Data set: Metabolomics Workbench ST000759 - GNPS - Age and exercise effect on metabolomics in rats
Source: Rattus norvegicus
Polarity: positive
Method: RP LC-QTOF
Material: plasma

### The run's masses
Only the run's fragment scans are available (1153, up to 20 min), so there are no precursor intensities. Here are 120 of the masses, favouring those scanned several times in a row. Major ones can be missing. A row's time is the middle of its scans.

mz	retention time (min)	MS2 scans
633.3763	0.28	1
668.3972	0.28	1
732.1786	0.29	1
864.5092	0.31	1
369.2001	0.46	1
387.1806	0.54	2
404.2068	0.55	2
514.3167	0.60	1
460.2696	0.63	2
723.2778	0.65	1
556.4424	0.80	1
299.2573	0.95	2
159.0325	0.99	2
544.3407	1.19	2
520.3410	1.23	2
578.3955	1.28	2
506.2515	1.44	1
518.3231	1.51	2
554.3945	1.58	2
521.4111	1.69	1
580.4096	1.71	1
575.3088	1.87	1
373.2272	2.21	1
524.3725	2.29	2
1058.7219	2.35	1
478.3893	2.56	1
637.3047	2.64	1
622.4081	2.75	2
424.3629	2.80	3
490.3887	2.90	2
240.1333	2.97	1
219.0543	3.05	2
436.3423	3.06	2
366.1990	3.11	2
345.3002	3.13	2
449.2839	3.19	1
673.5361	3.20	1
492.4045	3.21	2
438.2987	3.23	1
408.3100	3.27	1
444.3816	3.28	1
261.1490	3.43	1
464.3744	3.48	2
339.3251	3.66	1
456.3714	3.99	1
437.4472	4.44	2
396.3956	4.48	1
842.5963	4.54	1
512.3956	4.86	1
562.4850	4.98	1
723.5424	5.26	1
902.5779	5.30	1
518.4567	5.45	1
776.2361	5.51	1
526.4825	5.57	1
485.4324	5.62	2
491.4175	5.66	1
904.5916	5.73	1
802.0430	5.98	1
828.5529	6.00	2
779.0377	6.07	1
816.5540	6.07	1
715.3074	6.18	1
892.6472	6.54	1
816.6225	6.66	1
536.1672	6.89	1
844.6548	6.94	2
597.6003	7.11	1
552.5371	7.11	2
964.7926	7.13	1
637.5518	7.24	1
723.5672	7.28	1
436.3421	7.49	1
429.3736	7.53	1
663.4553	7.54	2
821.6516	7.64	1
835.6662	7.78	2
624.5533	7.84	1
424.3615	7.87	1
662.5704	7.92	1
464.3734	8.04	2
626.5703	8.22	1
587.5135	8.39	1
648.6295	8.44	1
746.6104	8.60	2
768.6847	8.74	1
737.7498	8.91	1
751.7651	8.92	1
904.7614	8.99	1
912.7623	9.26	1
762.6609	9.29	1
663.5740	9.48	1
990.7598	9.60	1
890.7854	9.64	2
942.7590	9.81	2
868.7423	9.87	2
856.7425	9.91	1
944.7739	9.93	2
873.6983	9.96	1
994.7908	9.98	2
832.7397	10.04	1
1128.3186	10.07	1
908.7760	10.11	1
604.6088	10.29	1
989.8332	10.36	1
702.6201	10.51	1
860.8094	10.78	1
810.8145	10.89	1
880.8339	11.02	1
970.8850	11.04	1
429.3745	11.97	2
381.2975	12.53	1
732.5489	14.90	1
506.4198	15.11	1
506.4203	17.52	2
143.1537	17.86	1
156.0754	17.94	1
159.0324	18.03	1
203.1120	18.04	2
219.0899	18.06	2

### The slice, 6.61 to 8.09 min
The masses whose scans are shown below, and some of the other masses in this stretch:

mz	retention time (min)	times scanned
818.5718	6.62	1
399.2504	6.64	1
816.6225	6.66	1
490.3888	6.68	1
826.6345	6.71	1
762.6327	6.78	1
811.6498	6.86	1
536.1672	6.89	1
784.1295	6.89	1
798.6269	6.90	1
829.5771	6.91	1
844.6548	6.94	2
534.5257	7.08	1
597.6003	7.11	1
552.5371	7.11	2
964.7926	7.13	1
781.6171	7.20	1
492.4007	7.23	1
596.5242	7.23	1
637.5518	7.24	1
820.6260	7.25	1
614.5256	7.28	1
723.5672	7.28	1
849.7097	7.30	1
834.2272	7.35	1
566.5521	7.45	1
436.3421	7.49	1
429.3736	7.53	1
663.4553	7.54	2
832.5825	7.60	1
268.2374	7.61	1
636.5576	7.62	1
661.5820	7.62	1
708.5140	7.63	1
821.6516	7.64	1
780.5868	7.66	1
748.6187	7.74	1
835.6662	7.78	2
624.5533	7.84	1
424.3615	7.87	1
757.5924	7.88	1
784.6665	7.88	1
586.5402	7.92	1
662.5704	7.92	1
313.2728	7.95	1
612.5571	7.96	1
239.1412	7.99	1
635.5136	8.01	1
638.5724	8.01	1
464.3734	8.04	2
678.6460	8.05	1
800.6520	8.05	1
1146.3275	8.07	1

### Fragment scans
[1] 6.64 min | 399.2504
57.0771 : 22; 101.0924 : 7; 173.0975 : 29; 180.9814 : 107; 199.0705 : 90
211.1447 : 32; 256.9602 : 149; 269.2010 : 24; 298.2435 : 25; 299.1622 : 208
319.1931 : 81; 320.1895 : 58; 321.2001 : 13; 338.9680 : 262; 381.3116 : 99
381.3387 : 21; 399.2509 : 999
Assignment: Best ion formula, uncertain: C18H40O7P+.

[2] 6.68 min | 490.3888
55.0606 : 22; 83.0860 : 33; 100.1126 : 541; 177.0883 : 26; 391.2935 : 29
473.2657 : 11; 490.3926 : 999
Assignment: Likely formula C30H51NO4 ([M+H]+, ion C30H52NO4+). Estimated probability 0.89.
Peaks:
  490.3926 precursor
  100.1126 C6H14N+
  83.0860 C6H11+

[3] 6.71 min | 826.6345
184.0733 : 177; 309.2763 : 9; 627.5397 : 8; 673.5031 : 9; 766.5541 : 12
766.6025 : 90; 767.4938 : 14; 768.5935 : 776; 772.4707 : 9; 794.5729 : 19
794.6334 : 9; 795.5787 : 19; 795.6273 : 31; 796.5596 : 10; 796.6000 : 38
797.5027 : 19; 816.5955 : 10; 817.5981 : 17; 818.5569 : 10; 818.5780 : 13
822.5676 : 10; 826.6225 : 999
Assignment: Best ion formula, uncertain: C45H90NNaO8P+. Another ion of the same compound would help confirm this.

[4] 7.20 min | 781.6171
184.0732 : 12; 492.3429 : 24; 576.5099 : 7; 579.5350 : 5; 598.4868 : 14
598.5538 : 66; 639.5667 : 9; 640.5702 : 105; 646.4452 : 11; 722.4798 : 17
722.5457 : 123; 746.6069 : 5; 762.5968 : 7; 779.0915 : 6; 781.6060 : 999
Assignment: Likely formula C43H87N2O6P ([M+Na]+, ion C43H87N2NaO6P+). Estimated probability 0.86. Class: Sphingolipids.
Peaks:
  722.5457 C40H78NNaO6P+
  640.5702 C42H74NO3+

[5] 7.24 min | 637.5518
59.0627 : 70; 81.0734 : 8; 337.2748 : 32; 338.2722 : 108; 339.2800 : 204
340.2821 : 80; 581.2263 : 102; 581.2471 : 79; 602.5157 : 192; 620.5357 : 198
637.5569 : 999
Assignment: Best ion formula, uncertain: C38H73N2O5+. Another ion of the same compound would help confirm this. Estimated probability 0.64.
Peaks:
  637.5569 precursor
  602.5157 C38H68NO4+
  339.2800 C23H35N2+
  337.2748 C21H37O3+

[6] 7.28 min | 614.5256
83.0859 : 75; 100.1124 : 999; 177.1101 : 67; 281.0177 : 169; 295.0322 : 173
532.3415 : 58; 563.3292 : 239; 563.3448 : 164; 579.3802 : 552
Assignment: Fragments with one fitting formula: 100.1124 C6H14N+, 83.0859 C6H11+.

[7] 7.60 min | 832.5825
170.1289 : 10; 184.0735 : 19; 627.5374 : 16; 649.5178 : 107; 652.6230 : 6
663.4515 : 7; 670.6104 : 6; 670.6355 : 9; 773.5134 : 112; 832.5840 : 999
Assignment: Likely formula C46H84NO8P ([M+Na]+, ion C46H84NNaO8P+). Estimated probability 0.80. Class: Glycerophospholipids.
Peaks:
  832.5840 precursor
  773.5134 C43H75NaO8P+
  652.6230 C41H82NO4+
  627.5374 C41H71O4+

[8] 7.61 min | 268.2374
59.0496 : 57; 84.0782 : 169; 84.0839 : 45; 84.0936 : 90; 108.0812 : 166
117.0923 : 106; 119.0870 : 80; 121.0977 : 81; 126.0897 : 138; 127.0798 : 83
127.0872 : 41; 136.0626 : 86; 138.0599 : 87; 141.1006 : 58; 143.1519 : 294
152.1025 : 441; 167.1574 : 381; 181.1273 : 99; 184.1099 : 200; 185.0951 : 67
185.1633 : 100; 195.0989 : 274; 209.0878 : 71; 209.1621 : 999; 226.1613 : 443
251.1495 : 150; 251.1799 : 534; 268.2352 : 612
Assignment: Neutral losses: C3H9N to 209.1621. Fragments with one fitting formula: 108.0812 C7H10N+, 59.0496 C3H7O+.

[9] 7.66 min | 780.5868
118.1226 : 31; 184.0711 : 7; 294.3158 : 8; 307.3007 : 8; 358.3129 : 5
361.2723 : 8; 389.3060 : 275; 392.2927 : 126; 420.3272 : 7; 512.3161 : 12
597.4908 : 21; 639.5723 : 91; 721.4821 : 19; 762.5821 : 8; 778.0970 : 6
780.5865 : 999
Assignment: A weak lead: PE O-40:5, C45H82NO7P, [M+H]+. Estimated probability 0.52.
Peaks:
  780.5865 precursor
  639.5723 C43H75O3+
  512.3161 C27H47NO6P+
  389.3060 C25H41O3+
  118.1226 C6H16NO+

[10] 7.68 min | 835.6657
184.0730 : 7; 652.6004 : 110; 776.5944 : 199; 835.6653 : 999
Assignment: [M+Na]+ of SM 42:2;O2, C47H93N2O6P. Estimated probability 0.95.
Peaks:
  835.6653 precursor
  776.5944 C44H84NNaO6P+

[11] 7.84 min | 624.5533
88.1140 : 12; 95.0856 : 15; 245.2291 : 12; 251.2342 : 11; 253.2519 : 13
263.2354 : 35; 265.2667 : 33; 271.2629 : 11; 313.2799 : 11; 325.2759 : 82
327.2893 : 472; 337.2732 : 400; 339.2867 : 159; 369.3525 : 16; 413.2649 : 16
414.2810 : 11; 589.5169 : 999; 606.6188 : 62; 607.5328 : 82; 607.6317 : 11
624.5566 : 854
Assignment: Best ion formula, uncertain: C38H74NO5+.
Peaks:
  624.5566 precursor
  607.5328 C38H71O5+
  589.5169 C38H69O4+
  339.2867 C21H39O3+
  337.2732 C21H37O3+
  327.2893 C20H39O3+

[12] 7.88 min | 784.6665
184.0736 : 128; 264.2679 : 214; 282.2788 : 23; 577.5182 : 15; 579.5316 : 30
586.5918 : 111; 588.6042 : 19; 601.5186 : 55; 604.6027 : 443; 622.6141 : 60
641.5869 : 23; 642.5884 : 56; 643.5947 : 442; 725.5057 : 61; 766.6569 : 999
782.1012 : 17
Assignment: Likely formula C46H89NO8 ([M+H]+, ion C46H90NO8+). Estimated probability 0.98. Class: Sphingolipids.
Peaks:
  766.6569 C46H88NO7+
  622.6141 C40H80NO3+
  604.6027 C40H78NO2+
  586.5918 C40H76NO+
  264.2679 C18H34N+

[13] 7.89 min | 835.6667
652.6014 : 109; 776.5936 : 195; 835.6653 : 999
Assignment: [M+Na]+ of SM 42:2;O2, C47H93N2O6P. Estimated probability 0.95.
Peaks:
  835.6653 precursor
  776.5936 C44H84NNaO6P+

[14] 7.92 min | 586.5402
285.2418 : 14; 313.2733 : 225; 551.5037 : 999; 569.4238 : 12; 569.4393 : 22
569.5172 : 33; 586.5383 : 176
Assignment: Fragments are those of a diacylglycerol. Mass fits DG 16:0_16:0, C35H68O5, as [M+NH4]+. The spectrum gives chain length, not branching or attachment site.
Peaks:
  586.5383 precursor
  551.5037 C35H67O4+
  313.2733 C19H37O3+

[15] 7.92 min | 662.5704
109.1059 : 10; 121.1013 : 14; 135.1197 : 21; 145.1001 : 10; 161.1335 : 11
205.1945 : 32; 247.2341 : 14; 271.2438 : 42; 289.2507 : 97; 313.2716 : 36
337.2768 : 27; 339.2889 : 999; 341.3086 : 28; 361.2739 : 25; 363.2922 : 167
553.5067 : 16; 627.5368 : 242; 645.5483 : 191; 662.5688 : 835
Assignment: Fragments are those of a diacylglycerol. Mass fits DG 18:1_20:3, C41H72O5, as [M+NH4]+. Chain lengths come from the fragments; sn-positions and double-bond positions are open.
Peaks:
  662.5688 precursor
  645.5483 C41H73O5+
  627.5368 C41H71O4+
  339.2889 C21H39O3+
  289.2507 C20H33O+
  271.2438 C20H31+

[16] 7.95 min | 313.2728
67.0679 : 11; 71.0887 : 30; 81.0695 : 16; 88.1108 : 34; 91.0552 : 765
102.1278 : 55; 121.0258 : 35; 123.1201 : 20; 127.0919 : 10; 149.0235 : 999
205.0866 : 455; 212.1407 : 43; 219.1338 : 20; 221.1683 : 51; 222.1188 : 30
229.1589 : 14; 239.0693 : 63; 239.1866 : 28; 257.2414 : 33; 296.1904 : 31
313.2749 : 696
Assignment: Fragments with one fitting formula: 102.1278 C6H16N+, 91.0552 C7H7+.

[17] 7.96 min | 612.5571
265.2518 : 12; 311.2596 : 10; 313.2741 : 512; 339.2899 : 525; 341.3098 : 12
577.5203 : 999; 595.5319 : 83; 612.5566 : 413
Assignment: Fragments are those of a diacylglycerol. Mass fits DG 16:0_18:1, C37H70O5, as [M+NH4]+. Double-bond positions are not determined.
Peaks:
  612.5566 precursor
  595.5319 C37H71O5+
  577.5203 C37H69O4+
  339.2899 C21H39O3+
  313.2741 C19H37O3+

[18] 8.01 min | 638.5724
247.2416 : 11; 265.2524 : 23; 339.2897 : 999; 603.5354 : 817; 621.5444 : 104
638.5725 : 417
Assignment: [M+NH4]+ of DG 18:1_18:1, C39H72O5 (rule-based lipid annotation).
Peaks:
  638.5725 precursor
  621.5444 C39H73O5+
  603.5354 C39H71O4+
  339.2897 C21H39O3+

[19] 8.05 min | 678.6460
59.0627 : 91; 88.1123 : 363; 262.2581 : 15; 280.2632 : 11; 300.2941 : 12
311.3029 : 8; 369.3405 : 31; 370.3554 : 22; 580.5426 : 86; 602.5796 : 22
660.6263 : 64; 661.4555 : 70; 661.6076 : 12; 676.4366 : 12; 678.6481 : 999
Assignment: Fragments with one fitting formula: 88.1123 C5H14N+. Formula candidates: C43H84NO4+, score 0.19.

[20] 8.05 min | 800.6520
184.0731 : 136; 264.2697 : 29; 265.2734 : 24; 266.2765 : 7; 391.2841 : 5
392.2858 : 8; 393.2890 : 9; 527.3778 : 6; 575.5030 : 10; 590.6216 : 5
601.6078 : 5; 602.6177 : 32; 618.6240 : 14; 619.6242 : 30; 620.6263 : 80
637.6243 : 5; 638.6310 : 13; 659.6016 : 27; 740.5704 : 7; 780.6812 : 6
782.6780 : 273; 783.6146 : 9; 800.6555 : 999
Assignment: Best ion formula, uncertain: C46H91NO7P+.

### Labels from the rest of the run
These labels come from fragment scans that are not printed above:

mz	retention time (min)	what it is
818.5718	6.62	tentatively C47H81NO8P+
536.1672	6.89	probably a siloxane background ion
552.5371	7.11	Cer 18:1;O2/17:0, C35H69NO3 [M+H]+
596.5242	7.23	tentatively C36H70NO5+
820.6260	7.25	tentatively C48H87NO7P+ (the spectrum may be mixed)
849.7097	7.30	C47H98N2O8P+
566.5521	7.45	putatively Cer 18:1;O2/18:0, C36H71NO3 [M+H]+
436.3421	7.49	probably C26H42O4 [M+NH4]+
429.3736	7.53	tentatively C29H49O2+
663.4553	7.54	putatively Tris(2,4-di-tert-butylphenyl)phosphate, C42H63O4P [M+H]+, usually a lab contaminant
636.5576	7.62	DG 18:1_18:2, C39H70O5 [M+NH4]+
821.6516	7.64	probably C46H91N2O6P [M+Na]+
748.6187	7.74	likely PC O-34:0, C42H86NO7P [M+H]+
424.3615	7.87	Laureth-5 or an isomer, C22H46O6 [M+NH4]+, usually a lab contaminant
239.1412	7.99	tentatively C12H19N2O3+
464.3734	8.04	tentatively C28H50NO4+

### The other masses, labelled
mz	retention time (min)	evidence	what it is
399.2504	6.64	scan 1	tentatively C18H40O7P+
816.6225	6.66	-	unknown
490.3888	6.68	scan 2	probably C30H51NO4 [M+H]+
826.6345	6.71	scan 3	tentatively C45H90NNaO8P+
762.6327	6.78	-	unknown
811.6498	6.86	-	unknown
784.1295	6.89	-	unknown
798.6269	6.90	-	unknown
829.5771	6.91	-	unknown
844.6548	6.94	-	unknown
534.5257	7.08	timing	probably [M+H-H2O]+ of the molecule that gives 552.5371 (Cer 18:1;O2/17:0)
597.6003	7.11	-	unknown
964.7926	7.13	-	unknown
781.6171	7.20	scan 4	probably C43H87N2O6P [M+Na]+
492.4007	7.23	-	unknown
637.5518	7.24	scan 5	tentatively C38H73N2O5+
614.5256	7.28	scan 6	unknown
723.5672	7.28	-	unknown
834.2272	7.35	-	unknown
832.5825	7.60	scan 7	probably C46H84NO8P [M+Na]+
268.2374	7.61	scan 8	unknown
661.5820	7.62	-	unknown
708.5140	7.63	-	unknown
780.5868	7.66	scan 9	tentatively PE O-40:5, C45H82NO7P [M+H]+
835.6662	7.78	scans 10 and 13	SM 42:2;O2, C47H93N2O6P [M+Na]+
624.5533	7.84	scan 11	tentatively C38H74NO5+
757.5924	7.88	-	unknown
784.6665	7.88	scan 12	probably C46H89NO8 [M+H]+
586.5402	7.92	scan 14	DG 16:0_16:0, C35H68O5 [M+NH4]+
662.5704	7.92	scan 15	DG 18:1_20:3, C41H72O5 [M+NH4]+
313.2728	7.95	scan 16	unknown
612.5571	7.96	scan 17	DG 16:0_18:1, C37H70O5 [M+NH4]+
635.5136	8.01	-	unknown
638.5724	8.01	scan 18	DG 18:1_18:1, C39H72O5 [M+NH4]+
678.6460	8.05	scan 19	unknown
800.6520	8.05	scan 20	tentatively C46H91NO7P+
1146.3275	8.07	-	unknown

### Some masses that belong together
- At 7.11 min, 2 masses probably come from one molecule, Cer 18:1;O2/17:0 (C35H69NO3): 552.5371 [M+H]+ and 534.5257 [M+H-H2O]+.